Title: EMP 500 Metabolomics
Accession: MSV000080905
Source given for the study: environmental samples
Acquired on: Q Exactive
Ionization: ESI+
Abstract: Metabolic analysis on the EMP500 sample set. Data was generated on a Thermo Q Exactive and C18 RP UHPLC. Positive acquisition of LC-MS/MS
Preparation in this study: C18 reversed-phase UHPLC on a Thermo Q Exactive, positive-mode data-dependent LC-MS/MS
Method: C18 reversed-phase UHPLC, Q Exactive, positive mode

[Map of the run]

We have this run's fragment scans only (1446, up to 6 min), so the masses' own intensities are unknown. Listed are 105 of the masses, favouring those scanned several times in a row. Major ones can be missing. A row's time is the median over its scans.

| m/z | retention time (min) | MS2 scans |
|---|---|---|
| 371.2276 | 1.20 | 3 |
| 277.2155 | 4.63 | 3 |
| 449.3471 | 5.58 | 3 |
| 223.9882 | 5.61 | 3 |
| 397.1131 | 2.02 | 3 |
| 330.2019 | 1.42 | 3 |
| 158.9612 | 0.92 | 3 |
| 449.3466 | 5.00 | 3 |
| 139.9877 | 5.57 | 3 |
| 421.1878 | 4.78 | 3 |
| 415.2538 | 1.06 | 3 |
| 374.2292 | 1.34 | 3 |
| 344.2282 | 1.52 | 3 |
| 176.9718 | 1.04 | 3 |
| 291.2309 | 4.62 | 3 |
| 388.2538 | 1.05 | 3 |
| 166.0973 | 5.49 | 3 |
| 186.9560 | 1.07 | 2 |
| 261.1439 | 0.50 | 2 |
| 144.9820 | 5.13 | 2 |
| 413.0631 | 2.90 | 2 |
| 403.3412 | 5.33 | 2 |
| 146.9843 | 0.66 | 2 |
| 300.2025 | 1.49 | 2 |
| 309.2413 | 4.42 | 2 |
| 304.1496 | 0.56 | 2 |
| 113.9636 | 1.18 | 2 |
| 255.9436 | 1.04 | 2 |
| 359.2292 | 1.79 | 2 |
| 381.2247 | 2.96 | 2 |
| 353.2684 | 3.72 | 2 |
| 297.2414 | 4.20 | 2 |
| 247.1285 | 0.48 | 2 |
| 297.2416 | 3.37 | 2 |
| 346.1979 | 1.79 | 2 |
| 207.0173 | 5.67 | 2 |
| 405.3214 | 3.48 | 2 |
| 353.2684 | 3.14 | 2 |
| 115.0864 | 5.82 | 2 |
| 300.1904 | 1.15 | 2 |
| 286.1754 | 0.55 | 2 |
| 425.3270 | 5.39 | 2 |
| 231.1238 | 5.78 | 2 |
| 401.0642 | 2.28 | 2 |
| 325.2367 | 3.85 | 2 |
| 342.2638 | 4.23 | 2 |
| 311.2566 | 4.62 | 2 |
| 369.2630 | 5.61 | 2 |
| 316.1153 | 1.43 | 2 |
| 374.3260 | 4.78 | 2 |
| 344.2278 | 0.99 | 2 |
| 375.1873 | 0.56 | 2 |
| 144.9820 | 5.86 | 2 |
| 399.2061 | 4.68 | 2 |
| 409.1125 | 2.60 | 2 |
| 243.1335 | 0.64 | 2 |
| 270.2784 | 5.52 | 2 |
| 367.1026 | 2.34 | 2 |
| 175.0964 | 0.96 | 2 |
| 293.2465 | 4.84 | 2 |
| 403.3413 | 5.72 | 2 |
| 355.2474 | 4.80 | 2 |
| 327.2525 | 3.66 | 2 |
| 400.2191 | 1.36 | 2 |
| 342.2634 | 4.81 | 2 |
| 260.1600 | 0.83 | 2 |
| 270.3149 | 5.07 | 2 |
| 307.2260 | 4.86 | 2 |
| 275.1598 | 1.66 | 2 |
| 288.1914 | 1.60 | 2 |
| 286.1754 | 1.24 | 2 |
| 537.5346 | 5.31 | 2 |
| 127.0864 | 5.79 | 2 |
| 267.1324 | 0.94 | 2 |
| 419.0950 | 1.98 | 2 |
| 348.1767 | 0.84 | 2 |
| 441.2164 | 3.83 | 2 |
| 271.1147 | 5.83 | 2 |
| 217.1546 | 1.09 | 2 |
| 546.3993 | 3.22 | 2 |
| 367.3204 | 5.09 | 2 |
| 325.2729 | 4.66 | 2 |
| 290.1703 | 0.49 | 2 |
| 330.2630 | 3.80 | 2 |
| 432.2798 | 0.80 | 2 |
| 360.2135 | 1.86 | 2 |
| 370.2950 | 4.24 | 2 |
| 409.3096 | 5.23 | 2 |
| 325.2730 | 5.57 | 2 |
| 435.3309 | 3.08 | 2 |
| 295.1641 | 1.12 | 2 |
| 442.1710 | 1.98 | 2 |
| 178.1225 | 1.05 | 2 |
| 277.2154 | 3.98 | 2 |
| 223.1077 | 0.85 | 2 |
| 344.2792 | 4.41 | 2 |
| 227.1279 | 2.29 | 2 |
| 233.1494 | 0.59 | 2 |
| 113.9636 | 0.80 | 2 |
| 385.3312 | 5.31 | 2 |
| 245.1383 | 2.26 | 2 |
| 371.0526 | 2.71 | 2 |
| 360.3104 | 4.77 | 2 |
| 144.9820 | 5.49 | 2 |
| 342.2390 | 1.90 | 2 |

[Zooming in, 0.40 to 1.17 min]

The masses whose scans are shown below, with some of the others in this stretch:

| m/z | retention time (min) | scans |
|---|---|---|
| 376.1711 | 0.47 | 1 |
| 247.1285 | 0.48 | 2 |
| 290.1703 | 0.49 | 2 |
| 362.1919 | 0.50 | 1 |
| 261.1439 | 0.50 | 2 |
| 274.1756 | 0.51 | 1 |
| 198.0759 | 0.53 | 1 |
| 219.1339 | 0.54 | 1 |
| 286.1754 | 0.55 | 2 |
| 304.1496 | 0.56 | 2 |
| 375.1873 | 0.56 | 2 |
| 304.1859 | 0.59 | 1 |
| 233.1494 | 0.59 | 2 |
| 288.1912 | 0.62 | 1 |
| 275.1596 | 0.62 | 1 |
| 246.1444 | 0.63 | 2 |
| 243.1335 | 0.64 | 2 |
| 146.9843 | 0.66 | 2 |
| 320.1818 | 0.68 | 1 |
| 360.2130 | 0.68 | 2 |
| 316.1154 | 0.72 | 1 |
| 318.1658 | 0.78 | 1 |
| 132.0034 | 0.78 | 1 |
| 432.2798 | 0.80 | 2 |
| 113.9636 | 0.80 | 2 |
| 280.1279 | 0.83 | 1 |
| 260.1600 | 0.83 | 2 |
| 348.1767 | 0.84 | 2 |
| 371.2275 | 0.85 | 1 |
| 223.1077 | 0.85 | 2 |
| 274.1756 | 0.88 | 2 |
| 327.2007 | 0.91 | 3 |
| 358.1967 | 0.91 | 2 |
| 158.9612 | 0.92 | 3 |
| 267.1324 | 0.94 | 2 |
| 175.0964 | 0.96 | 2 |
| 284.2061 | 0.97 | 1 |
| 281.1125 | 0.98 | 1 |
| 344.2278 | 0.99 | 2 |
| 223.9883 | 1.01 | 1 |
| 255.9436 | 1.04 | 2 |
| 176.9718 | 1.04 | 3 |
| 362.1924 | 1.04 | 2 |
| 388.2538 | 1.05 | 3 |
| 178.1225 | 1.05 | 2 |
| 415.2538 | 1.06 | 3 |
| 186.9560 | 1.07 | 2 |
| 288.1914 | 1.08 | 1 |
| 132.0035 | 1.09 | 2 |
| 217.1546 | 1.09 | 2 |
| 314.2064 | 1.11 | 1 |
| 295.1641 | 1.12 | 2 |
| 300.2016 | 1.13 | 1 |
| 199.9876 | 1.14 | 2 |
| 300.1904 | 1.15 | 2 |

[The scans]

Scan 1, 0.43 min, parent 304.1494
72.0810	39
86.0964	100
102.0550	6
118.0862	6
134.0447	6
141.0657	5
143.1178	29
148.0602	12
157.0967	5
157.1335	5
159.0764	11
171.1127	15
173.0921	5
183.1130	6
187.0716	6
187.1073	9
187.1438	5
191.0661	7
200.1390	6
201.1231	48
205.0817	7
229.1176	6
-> C12H22N3O6+; most likely C12H21N3O6 as [M+H]+. No structure assigned.
Peak assignments:
m/z 229.1176 C10H17N2O4+ loss of C2H5NO2
m/z 205.0817 C7H13N2O5+ loss of C5H9NO
m/z 201.1231 C9H17N2O3+
m/z 200.1390 C9H18N3O2+
m/z 191.0661 C6H11N2O5+
m/z 187.1438 C9H19N2O2+
m/z 187.1073 C8H15N2O3+
m/z 187.0716 C7H11N2O4+
m/z 183.1130 C9H15N2O2+
m/z 173.0921 C7H13N2O3+
m/z 171.1127 C8H15N2O2+
m/z 159.0764 C6H11N2O3+
m/z 157.1335 C8H17N2O+
m/z 157.0967 C7H13N2O2+
m/z 148.0602 C5H10NO4+
m/z 143.1178 C7H15N2O+
m/z 141.0657 C6H9N2O2+
m/z 134.0447 C4H8NO4+
m/z 118.0862 C5H12NO2+
m/z 102.0550 C4H8NO2+
m/z 86.0964 C5H12N+
m/z 72.0810 C4H10N+

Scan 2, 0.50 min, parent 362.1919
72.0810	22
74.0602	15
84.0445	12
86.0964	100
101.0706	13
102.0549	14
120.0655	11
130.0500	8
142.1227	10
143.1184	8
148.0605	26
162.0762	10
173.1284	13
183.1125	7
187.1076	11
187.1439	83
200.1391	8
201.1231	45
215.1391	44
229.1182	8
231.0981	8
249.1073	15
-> C15H28N3O7+; most likely C15H27N3O7 as [M+H]+. No structure assigned.
Structure candidates for C15H27N3O7 [M+H]+, most likely first:
12% Leu-Thr-Glu, CC(C)CC(N)C(=O)NC(C(=O)NC(CCC(=O)O)C(=O)O)C(C)O
9% Ile-Thr-Glu, CCC(C)C(N)C(=O)NC(C(=O)NC(CCC(=O)O)C(=O)O)C(C)O
79% something else
Peak assignments:
m/z 249.1073 C9H17N2O6+
m/z 231.0981 C9H15N2O5+
m/z 229.1182 C10H17N2O4+
m/z 215.1391 C10H19N2O3+
m/z 201.1231 C9H17N2O3+
m/z 200.1391 C9H18N3O2+
m/z 187.1439 C9H19N2O2+
m/z 187.1076 C8H15N2O3+
m/z 183.1125 C9H15N2O2+
m/z 173.1284 C8H17N2O2+
m/z 162.0762 C6H12NO4+
m/z 148.0605 C5H10NO4+
m/z 143.1184 C7H15N2O+
m/z 142.1227 C8H16NO+
m/z 130.0500 C5H8NO3+
m/z 120.0655 C4H10NO3+
m/z 102.0549 C4H8NO2+
m/z 101.0706 C4H9N2O+
m/z 86.0964 C5H12N+
m/z 84.0445 C4H6NO+
m/z 74.0602 C3H8NO+
m/z 72.0810 C4H10N+

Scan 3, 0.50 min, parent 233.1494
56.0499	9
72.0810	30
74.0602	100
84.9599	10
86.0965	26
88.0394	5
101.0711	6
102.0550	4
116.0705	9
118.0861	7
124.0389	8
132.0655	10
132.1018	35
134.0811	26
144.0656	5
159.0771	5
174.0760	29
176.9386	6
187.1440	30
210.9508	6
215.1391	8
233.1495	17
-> C10H21N2O4+; most likely C10H20N2O4 as [M+H]+. No structure assigned. Class: Carboxylic acids and derivatives.
Structure candidates for C10H20N2O4 [M+H]+, most likely first:
17% Threonylleucine, CC(C)CC(NC(=O)C(N)C(C)O)C(=O)O
8% Thr-Ile, CCC(C)C(NC(=O)C(N)C(C)O)C(=O)O
75% something else
Peak assignments:
m/z 233.1495 C10H21N2O4+ (precursor)
m/z 215.1391 C10H19N2O3+ loss of H2O
m/z 187.1440 C9H19N2O2+ loss of CH2O2
m/z 174.0760 C7H12NO4+ loss of C3H9N
m/z 159.0771 C6H11N2O3+ loss of C4H10O
m/z 144.0656 C6H10NO3+ loss of C4H11NO
m/z 134.0811 C5H12NO3+ loss of C5H9NO
m/z 132.1018 C6H14NO2+
m/z 132.0655 C5H10NO3+
m/z 124.0389 C6H6NO2+
m/z 118.0861 C5H12NO2+
m/z 116.0705 C5H10NO2+
m/z 102.0550 C4H8NO2+
m/z 101.0711 C4H9N2O+
m/z 88.0394 C3H6NO2+
m/z 86.0965 C5H12N+
m/z 74.0602 C3H8NO+
m/z 72.0810 C4H10N+
m/z 56.0499 C3H6N+

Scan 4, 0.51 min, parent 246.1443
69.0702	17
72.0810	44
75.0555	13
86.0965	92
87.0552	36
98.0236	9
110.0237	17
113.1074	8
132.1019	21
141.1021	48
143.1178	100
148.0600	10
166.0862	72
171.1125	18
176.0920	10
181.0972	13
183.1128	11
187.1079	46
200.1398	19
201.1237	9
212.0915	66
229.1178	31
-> C10H20N3O4+; most likely C10H19N3O4 as [M+H]+. No structure assigned. Class: Carboxylic acids and derivatives.
Peak assignments:
m/z 229.1178 C10H17N2O4+ loss of NH3
m/z 201.1237 C9H17N2O3+ loss of CH3NO
m/z 200.1398 C9H18N3O2+ loss of CH2O2
m/z 187.1079 C8H15N2O3+ loss of C2H5NO
m/z 183.1128 C9H15N2O2+ loss of CH5NO2
m/z 181.0972 C9H13N2O2+
m/z 176.0920 C7H14NO4+ loss of C3H6N2
m/z 171.1125 C8H15N2O2+ loss of C2H5NO2
m/z 166.0862 C9H12NO2+
m/z 148.0600 C5H10NO4+ loss of C5H10N2
m/z 143.1178 C7H15N2O+
m/z 141.1021 C7H13N2O+
m/z 132.1019 C6H14NO2+
m/z 113.1074 C6H13N2+
m/z 110.0237 C5H4NO2+
m/z 98.0236 C4H4NO2+
m/z 87.0552 C3H7N2O+
m/z 86.0965 C5H12N+
m/z 75.0555 C2H7N2O+
m/z 72.0810 C4H10N+
m/z 69.0702 C5H9+

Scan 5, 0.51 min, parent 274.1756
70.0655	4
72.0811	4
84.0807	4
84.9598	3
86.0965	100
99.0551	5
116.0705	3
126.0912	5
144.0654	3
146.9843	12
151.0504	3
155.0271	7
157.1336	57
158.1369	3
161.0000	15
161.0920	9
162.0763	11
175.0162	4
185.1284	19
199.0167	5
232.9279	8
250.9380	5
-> C12H24N3O4+; most likely C12H23N3O4 as [M+H]+. No structure assigned. Class: Polypeptides.
Structure candidates for C12H23N3O4 [M+H]+, most likely first:
27% Leu-Ala-Ala, CC(C)CC(N)C(=O)NC(C)C(=O)NC(C)C(=O)O
11% Ile-Ala-Ala, CCC(C)C(N)C(=O)NC(C)C(=O)NC(C)C(=O)O
6% Ala-Ile-Ala, CCC(C)C(NC(=O)C(C)N)C(=O)NC(C)C(=O)O
4% Ala-Leu-Ala, CC(C)CC(NC(=O)C(C)N)C(=O)NC(C)C(=O)O
52% something else
Peak assignments:
m/z 185.1284 C9H17N2O2+ loss of C3H7NO2
m/z 162.0763 C6H12NO4+
m/z 161.0920 C6H13N2O3+
m/z 157.1336 C8H17N2O+
m/z 126.0912 C7H12NO+
m/z 99.0551 C4H7N2O+
m/z 86.0965 C5H12N+
m/z 84.0807 C5H10N+

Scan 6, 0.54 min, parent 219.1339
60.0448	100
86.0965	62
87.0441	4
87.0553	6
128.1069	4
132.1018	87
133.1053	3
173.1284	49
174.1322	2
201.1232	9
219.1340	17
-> [M+H]+ of Serylleucine (C9H18N2O4); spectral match. N(C(=O)C(N)CO)C(CC(C)C)C(=O)O No standard was run, so an isomer is possible.
Peak assignments:
m/z 219.1340 C9H19N2O4+ (precursor)
m/z 201.1232 C9H17N2O3+ loss of H2O
m/z 173.1284 C8H17N2O2+ loss of CH2O2
m/z 132.1018 C6H14NO2+ loss of C3H5NO2
m/z 128.1069 C7H14NO+ loss of C2H5NO3
m/z 87.0553 C3H7N2O+
m/z 86.0965 C5H12N+
m/z 60.0448 C2H6NO+

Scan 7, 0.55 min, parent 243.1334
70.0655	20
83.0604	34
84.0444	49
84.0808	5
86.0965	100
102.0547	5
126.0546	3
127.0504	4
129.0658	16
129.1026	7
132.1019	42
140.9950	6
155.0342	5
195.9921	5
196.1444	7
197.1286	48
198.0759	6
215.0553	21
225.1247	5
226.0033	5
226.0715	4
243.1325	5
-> Ion formula C11H19N2O4+; adduct and structure open. Class: Carboxylic acids and derivatives.
Peak assignments:
m/z 243.1325 C11H19N2O4+ (precursor)
m/z 198.0759 C9H12NO4+ loss of C2H7N
m/z 197.1286 C10H17N2O2+ loss of CH2O2
m/z 155.0342 C7H7O4+ loss of C4H12N2
m/z 132.1019 C6H14NO2+
m/z 129.1026 C6H13N2O+
m/z 129.0658 C5H9N2O2+
m/z 102.0547 C4H8NO2+
m/z 86.0965 C5H12N+
m/z 84.0808 C5H10N+
m/z 84.0444 C4H6NO+
m/z 83.0604 C4H7N2+
m/z 70.0655 C4H8N+

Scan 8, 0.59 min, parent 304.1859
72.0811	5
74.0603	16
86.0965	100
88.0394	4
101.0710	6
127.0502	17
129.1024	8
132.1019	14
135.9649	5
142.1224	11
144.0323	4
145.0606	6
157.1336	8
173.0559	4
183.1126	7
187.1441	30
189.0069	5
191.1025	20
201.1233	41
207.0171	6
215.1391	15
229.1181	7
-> C13H26N3O5+; most likely C13H25N3O5 as [M+H]+. No structure assigned. Class: Polypeptides.
Structure candidates for C13H25N3O5 [M+H]+, most likely first:
45% Ile-Thr-Ala, CCC(C)C(N)C(=O)NC(C(=O)NC(C)C(=O)O)C(C)O
6% Leu-Thr-Ala, CC(C)CC(N)C(=O)NC(C(=O)NC(C)C(=O)O)C(C)O
49% something else
Peak assignments:
m/z 229.1181 C10H17N2O4+ loss of C3H9NO
m/z 215.1391 C10H19N2O3+ loss of C3H7NO2
m/z 201.1233 C9H17N2O3+
m/z 191.1025 C7H15N2O4+
m/z 187.1441 C9H19N2O2+
m/z 183.1126 C9H15N2O2+
m/z 173.0559 C6H9N2O4+
m/z 157.1336 C8H17N2O+
m/z 145.0606 C5H9N2O3+
m/z 142.1224 C8H16NO+
m/z 132.1019 C6H14NO2+
m/z 129.1024 C6H13N2O+
m/z 127.0502 C5H7N2O2+
m/z 101.0710 C4H9N2O+
m/z 88.0394 C3H6NO2+
m/z 86.0965 C5H12N+
m/z 74.0603 C3H8NO+
m/z 72.0811 C4H10N+

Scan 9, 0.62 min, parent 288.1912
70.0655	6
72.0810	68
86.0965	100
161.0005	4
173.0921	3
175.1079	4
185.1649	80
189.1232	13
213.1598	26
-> C13H26N3O4+; most likely C13H25N3O4 as [M+H]+. No structure assigned. Class: Polypeptides.
Structure candidates for C13H25N3O4 [M+H]+, most likely first:
43% Ile-Val-Gly, CCC(C)C(N)C(=O)NC(C(=O)NCC(=O)O)C(C)C
4% Val-Ile-Gly, CCC(C)C(NC(=O)C(N)C(C)C)C(=O)NCC(=O)O
53% something else
Peak assignments:
m/z 213.1598 C11H21N2O2+ loss of C2H5NO2
m/z 189.1232 C8H17N2O3+ loss of C5H9NO
m/z 185.1649 C10H21N2O+
m/z 175.1079 C7H15N2O3+
m/z 86.0965 C5H12N+
m/z 72.0810 C4H10N+
m/z 70.0655 C4H8N+

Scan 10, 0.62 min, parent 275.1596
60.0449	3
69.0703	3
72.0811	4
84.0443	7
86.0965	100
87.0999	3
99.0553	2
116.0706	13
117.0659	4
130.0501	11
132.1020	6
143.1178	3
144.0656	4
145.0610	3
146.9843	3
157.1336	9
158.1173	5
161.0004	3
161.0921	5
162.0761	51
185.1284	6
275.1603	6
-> C12H23N2O5+; most likely C12H22N2O5 as [M+H]+. No structure assigned.
Peak assignments:
m/z 275.1603 C12H23N2O5+ (precursor)
m/z 185.1284 C9H17N2O2+ loss of C3H6O3
m/z 162.0761 C6H12NO4+
m/z 161.0921 C6H13N2O3+
m/z 158.1173 C8H16NO2+
m/z 157.1336 C8H17N2O+
m/z 144.0656 C6H10NO3+
m/z 132.1020 C6H14NO2+
m/z 130.0501 C5H8NO3+
m/z 116.0706 C5H10NO2+
m/z 86.0965 C5H12N+
m/z 84.0443 C4H6NO+
m/z 72.0811 C4H10N+

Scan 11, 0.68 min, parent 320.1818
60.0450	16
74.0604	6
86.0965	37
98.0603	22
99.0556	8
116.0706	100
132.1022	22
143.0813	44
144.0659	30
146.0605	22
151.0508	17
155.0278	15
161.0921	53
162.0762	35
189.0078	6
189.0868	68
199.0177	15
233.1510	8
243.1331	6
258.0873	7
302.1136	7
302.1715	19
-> Losses from the precursor: H2O to 302.1715. Formula candidates: C13H26N3O6+ 0.63. The first would be C13H25N3O6 as [M+H]+. If C13H26N3O6+: fragment formulas: 302.1715 C13H24N3O5+, 243.1331 C11H19N2O4+, 189.0868 C7H13N2O4+, 162.0762 C6H12NO4+, 161.0921 C6H13N2O3+, 151.0508 C7H7N2O2+, 146.0605 C9H8NO+, 144.0659 C6H10NO3+, 143.0813 C6H11N2O2+, 132.1022 C6H14NO2+, 116.0706 C5H10NO2+, 99.0556 C4H7N2O+, 98.0603 C5H8NO+, 86.0965 C5H12N+, 74.0604 C3H8NO+, 60.0450 C2H6NO+. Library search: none.

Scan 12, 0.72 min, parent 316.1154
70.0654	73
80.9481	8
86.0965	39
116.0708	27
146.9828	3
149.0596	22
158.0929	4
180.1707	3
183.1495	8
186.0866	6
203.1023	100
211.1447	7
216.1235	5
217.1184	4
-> Low-mass fragments fit 116.0708 C5H10NO2+, 86.0965 C5H12N+, 70.0654 C4H8N+. Possible markers: 86.0965 (leucine or isoleucine immonium), 70.0654 (proline immonium). No formula scored well. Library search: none.

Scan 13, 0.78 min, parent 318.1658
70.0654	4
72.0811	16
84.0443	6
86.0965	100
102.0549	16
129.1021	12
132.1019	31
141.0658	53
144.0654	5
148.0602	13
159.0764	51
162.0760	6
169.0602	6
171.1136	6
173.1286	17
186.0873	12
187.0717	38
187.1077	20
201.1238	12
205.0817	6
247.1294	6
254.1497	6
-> C13H24N3O6+; most likely C13H23N3O6 as [M+H]+. No structure assigned.
Peak assignments:
m/z 254.1497 C12H20N3O3+ loss of CH2O2 + H2O
m/z 247.1294 C10H19N2O5+ loss of C3H5NO
m/z 205.0817 C7H13N2O5+
m/z 201.1238 C9H17N2O3+
m/z 187.1077 C8H15N2O3+
m/z 187.0717 C7H11N2O4+
m/z 186.0873 C7H12N3O3+
m/z 173.1286 C8H17N2O2+
m/z 171.1136 C8H15N2O2+
m/z 169.0602 C7H9N2O3+
m/z 162.0760 C6H12NO4+
m/z 159.0764 C6H11N2O3+
m/z 148.0602 C5H10NO4+
m/z 144.0654 C6H10NO3+
m/z 141.0658 C6H9N2O2+
m/z 132.1019 C6H14NO2+
m/z 129.1021 C6H13N2O+
m/z 102.0549 C4H8NO2+
m/z 86.0965 C5H12N+
m/z 84.0443 C4H6NO+
m/z 72.0811 C4H10N+
m/z 70.0654 C4H8N+

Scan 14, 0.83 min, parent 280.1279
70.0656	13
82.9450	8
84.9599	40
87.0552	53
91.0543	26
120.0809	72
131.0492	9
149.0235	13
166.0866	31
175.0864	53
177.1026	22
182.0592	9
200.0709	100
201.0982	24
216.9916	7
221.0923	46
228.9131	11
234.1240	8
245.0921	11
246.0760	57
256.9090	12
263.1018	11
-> C13H17N3O4, [M+H]+: asparaginyl-phenylalanine or an isomer (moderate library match). NC(=O)CC(N)C(=O)NC(Cc1ccccc1)C(=O)O. Belongs to Organic acids and derivatives > Carboxylic acids and derivatives.
Peak assignments:
m/z 263.1018 C13H15N2O4+ loss of NH3
m/z 245.0921 C13H13N2O3+ loss of H2O + NH3
m/z 234.1240 C12H16N3O2+ loss of CH2O2
m/z 221.0923 C11H13N2O3+ loss of C2H5NO
m/z 200.0709 C12H10NO2+
m/z 182.0592 C12H8NO+
m/z 177.1026 C10H13N2O+
m/z 175.0864 C10H11N2O+
m/z 166.0866 C9H12NO2+
m/z 149.0235 C8H5O3+
m/z 131.0492 C9H7O+
m/z 120.0809 C8H10N+
m/z 91.0543 C7H7+
m/z 87.0552 C3H7N2O+
m/z 70.0656 C4H8N+

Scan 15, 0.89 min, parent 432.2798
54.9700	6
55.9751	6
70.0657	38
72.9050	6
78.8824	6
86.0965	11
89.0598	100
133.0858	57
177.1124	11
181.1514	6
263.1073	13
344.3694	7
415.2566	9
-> Ion formula C18H42NO10+; adduct and structure open.
Peak assignments:
m/z 177.1124 C8H17O4+
m/z 133.0858 C6H13O3+
m/z 89.0598 C4H9O2+

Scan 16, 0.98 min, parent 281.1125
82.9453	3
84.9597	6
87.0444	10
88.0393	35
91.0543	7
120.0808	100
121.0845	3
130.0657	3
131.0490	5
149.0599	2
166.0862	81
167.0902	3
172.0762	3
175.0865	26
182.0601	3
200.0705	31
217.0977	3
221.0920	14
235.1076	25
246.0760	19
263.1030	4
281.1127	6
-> Neutral formula C13H16N2O5 ([M+H]+); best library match Asp-Phe, SMILES NC(CC(=O)O)C(O)=NC(Cc1ccccc1)C(=O)O.
Peak assignments:
m/z 281.1127 C13H17N2O5+ (precursor)
m/z 263.1030 C13H15N2O4+ loss of H2O
m/z 246.0760 C13H12NO4+ loss of H2O + NH3
m/z 235.1076 C12H15N2O3+ loss of CH2O2
m/z 221.0920 C11H13N2O3+ from *C(N)C(O)=NC(Cc1ccccc1)C(=O)O
m/z 217.0977 C12H13N2O2+ loss of CH2O2 + H2O
m/z 200.0705 C12H10NO2+
m/z 182.0601 C12H8NO+
m/z 175.0865 C10H11N2O+
m/z 172.0762 C11H10NO+
m/z 166.0862 C9H12NO2+
m/z 149.0599 C9H9O2+ from *C(Cc1ccccc1)C(=O)O
m/z 131.0490 C9H7O+
m/z 130.0657 C9H8N+
m/z 120.0808 C8H10N+ phenylalanine immonium
m/z 91.0543 C7H7+ benzyl/tropylium
m/z 88.0393 C3H6NO2+

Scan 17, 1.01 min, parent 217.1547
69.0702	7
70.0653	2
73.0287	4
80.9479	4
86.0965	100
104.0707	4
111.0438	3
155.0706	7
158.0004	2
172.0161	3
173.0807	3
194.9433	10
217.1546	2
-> C10H21N2O3+; most likely C10H20N2O3 as [M+H]+. No structure assigned. Class: Carboxylic acids and derivatives.
Peak assignments:
m/z 217.1546 C10H21N2O3+ (precursor)
m/z 104.0707 C4H10NO2+
m/z 86.0965 C5H12N+
m/z 73.0287 C3H5O2+
m/z 69.0702 C5H9+

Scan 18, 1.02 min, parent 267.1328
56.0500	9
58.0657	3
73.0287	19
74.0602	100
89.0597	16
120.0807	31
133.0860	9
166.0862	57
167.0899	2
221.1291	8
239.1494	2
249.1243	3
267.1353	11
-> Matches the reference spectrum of H-Thr-Phe-OH. Formula C13H18N2O4, ion [M+H]+, structure CC(O)C(N)C(=O)NC(Cc1ccccc1)C(=O)O.
Peak assignments:
m/z 267.1353 C13H19N2O4+ (precursor)
m/z 249.1243 C13H17N2O3+ loss of H2O
m/z 221.1291 C12H17N2O2+ loss of CH2O2
m/z 166.0862 C9H12NO2+ from *NC(Cc1ccccc1)C(=O)O
m/z 120.0807 C8H10N+ phenylalanine immonium
m/z 74.0602 C3H8NO+
m/z 73.0287 C3H5O2+
m/z 58.0657 C3H8N+
m/z 56.0500 C3H6N+

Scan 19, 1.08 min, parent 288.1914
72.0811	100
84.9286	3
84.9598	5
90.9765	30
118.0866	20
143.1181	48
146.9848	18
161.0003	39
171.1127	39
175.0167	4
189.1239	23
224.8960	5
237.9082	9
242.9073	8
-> C13H26N3O4+; most likely C13H25N3O4 as [M+H]+. No structure assigned.
Structure candidates for C13H25N3O4 [M+H]+, most likely first:
33% Ala-Val-Val, CC(N)C(=O)NC(C(=O)NC(C(=O)O)C(C)C)C(C)C
67% something else
Peak assignments:
m/z 189.1239 C8H17N2O3+ loss of C5H9NO
m/z 171.1127 C8H15N2O2+
m/z 143.1181 C7H15N2O+
m/z 118.0866 C5H12NO2+
m/z 72.0811 C4H10N+

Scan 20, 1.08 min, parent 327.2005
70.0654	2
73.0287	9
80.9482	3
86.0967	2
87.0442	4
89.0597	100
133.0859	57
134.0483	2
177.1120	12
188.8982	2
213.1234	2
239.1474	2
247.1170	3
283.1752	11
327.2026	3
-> C14H30O8, seen as [M+H]+; assigned to heptaethylene glycol, OCCOCCOCCOCCOCCOCCOCCO. Class: Organooxygen compounds.
Structure candidates for C14H30O8 [M+H]+, most likely first:
99% heptaethylene glycol, OCCOCCOCCOCCOCCOCCOCCO
1% something else
Peak assignments:
m/z 327.2026 C14H31O8+ (precursor)
m/z 283.1752 C12H27O7+ loss of C2H4O
m/z 177.1120 C8H17O4+ from *CCOCCOCCOCCO
m/z 133.0859 C6H13O3+ from *CCOCCOCCO
m/z 89.0597 C4H9O2+ from *CCOCCO
m/z 73.0287 C3H5O2+

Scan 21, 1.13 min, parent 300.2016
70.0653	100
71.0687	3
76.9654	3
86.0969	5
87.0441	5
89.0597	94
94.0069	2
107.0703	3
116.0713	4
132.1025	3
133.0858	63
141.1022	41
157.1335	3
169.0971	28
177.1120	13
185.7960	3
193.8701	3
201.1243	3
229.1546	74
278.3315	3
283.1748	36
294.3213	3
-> Ion formula C12H30NO7+; adduct and structure open. Class: Organooxygen compounds.
Peak assignments:
m/z 283.1748 C12H27O7+ loss of NH3
m/z 133.0858 C6H13O3+
m/z 89.0597 C4H9O2+
m/z 87.0441 C4H7O2+

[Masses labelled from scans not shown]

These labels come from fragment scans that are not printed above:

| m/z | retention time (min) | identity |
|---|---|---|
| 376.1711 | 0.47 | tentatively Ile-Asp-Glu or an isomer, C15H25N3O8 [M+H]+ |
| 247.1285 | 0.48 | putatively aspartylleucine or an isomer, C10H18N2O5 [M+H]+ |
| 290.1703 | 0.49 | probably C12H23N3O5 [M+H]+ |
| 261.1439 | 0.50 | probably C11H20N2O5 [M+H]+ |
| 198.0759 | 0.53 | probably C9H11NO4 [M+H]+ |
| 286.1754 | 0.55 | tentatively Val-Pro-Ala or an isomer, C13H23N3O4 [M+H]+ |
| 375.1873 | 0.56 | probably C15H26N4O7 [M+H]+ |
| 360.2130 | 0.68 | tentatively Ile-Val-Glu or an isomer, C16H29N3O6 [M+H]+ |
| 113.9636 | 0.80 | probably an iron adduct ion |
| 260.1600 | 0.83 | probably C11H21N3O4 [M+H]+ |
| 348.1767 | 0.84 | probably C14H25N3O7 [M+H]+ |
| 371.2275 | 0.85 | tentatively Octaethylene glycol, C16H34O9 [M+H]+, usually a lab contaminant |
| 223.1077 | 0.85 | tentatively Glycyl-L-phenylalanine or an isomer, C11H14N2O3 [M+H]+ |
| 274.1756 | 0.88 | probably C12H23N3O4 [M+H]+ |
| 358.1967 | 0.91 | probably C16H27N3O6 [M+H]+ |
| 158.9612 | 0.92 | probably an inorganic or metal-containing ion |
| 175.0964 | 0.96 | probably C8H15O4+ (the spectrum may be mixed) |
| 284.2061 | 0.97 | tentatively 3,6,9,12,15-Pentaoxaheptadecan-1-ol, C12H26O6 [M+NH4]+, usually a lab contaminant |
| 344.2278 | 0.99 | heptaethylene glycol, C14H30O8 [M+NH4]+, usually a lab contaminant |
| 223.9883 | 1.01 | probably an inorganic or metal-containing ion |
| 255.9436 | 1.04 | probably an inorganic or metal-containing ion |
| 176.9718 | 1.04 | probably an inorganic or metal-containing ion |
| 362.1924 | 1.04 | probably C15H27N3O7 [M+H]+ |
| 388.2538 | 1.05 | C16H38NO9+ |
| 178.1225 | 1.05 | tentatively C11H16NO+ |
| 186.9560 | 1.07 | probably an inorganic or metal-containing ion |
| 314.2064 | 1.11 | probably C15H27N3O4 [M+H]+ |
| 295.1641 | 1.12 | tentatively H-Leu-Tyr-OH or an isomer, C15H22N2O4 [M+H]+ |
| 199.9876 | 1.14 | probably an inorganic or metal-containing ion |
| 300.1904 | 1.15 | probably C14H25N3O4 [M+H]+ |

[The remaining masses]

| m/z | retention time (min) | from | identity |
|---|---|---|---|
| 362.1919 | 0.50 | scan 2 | probably C15H27N3O7 [M+H]+ |
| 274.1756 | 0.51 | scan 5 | probably C12H23N3O4 [M+H]+ |
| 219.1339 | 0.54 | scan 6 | putatively Serylleucine or an isomer, C9H18N2O4 [M+H]+ |
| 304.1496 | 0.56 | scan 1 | probably C12H21N3O6 [M+H]+ |
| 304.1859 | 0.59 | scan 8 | probably C13H25N3O5 [M+H]+ |
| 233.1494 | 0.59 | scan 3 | probably C10H20N2O4 [M+H]+ |
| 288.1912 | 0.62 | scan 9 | probably C13H25N3O4 [M+H]+ |
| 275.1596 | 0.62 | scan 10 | probably C12H22N2O5 [M+H]+ |
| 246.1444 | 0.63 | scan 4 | probably C10H19N3O4 [M+H]+ |
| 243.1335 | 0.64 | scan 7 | C11H19N2O4+ |
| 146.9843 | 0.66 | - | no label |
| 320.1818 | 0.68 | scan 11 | no label |
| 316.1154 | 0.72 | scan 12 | no label |
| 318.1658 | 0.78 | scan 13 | probably C13H23N3O6 [M+H]+ |
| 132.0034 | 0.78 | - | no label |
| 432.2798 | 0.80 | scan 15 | C18H42NO10+ |
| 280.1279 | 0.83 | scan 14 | tentatively asparaginyl-phenylalanine or an isomer, C13H17N3O4 [M+H]+ |
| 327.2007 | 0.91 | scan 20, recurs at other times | heptaethylene glycol, C14H30O8 [M+H]+, usually a lab contaminant (perhaps background, or a peak's tail) |
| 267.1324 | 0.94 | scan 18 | putatively H-Thr-Phe-OH, C13H18N2O4 [M+H]+ |
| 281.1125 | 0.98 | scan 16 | putatively Asp-Phe, C13H16N2O5 [M+H]+ |
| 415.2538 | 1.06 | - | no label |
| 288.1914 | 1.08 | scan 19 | probably C13H25N3O4 [M+H]+ |
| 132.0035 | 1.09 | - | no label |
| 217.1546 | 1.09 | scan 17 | probably C10H20N2O3 [M+H]+ |
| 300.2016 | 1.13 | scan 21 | C12H30NO7+ |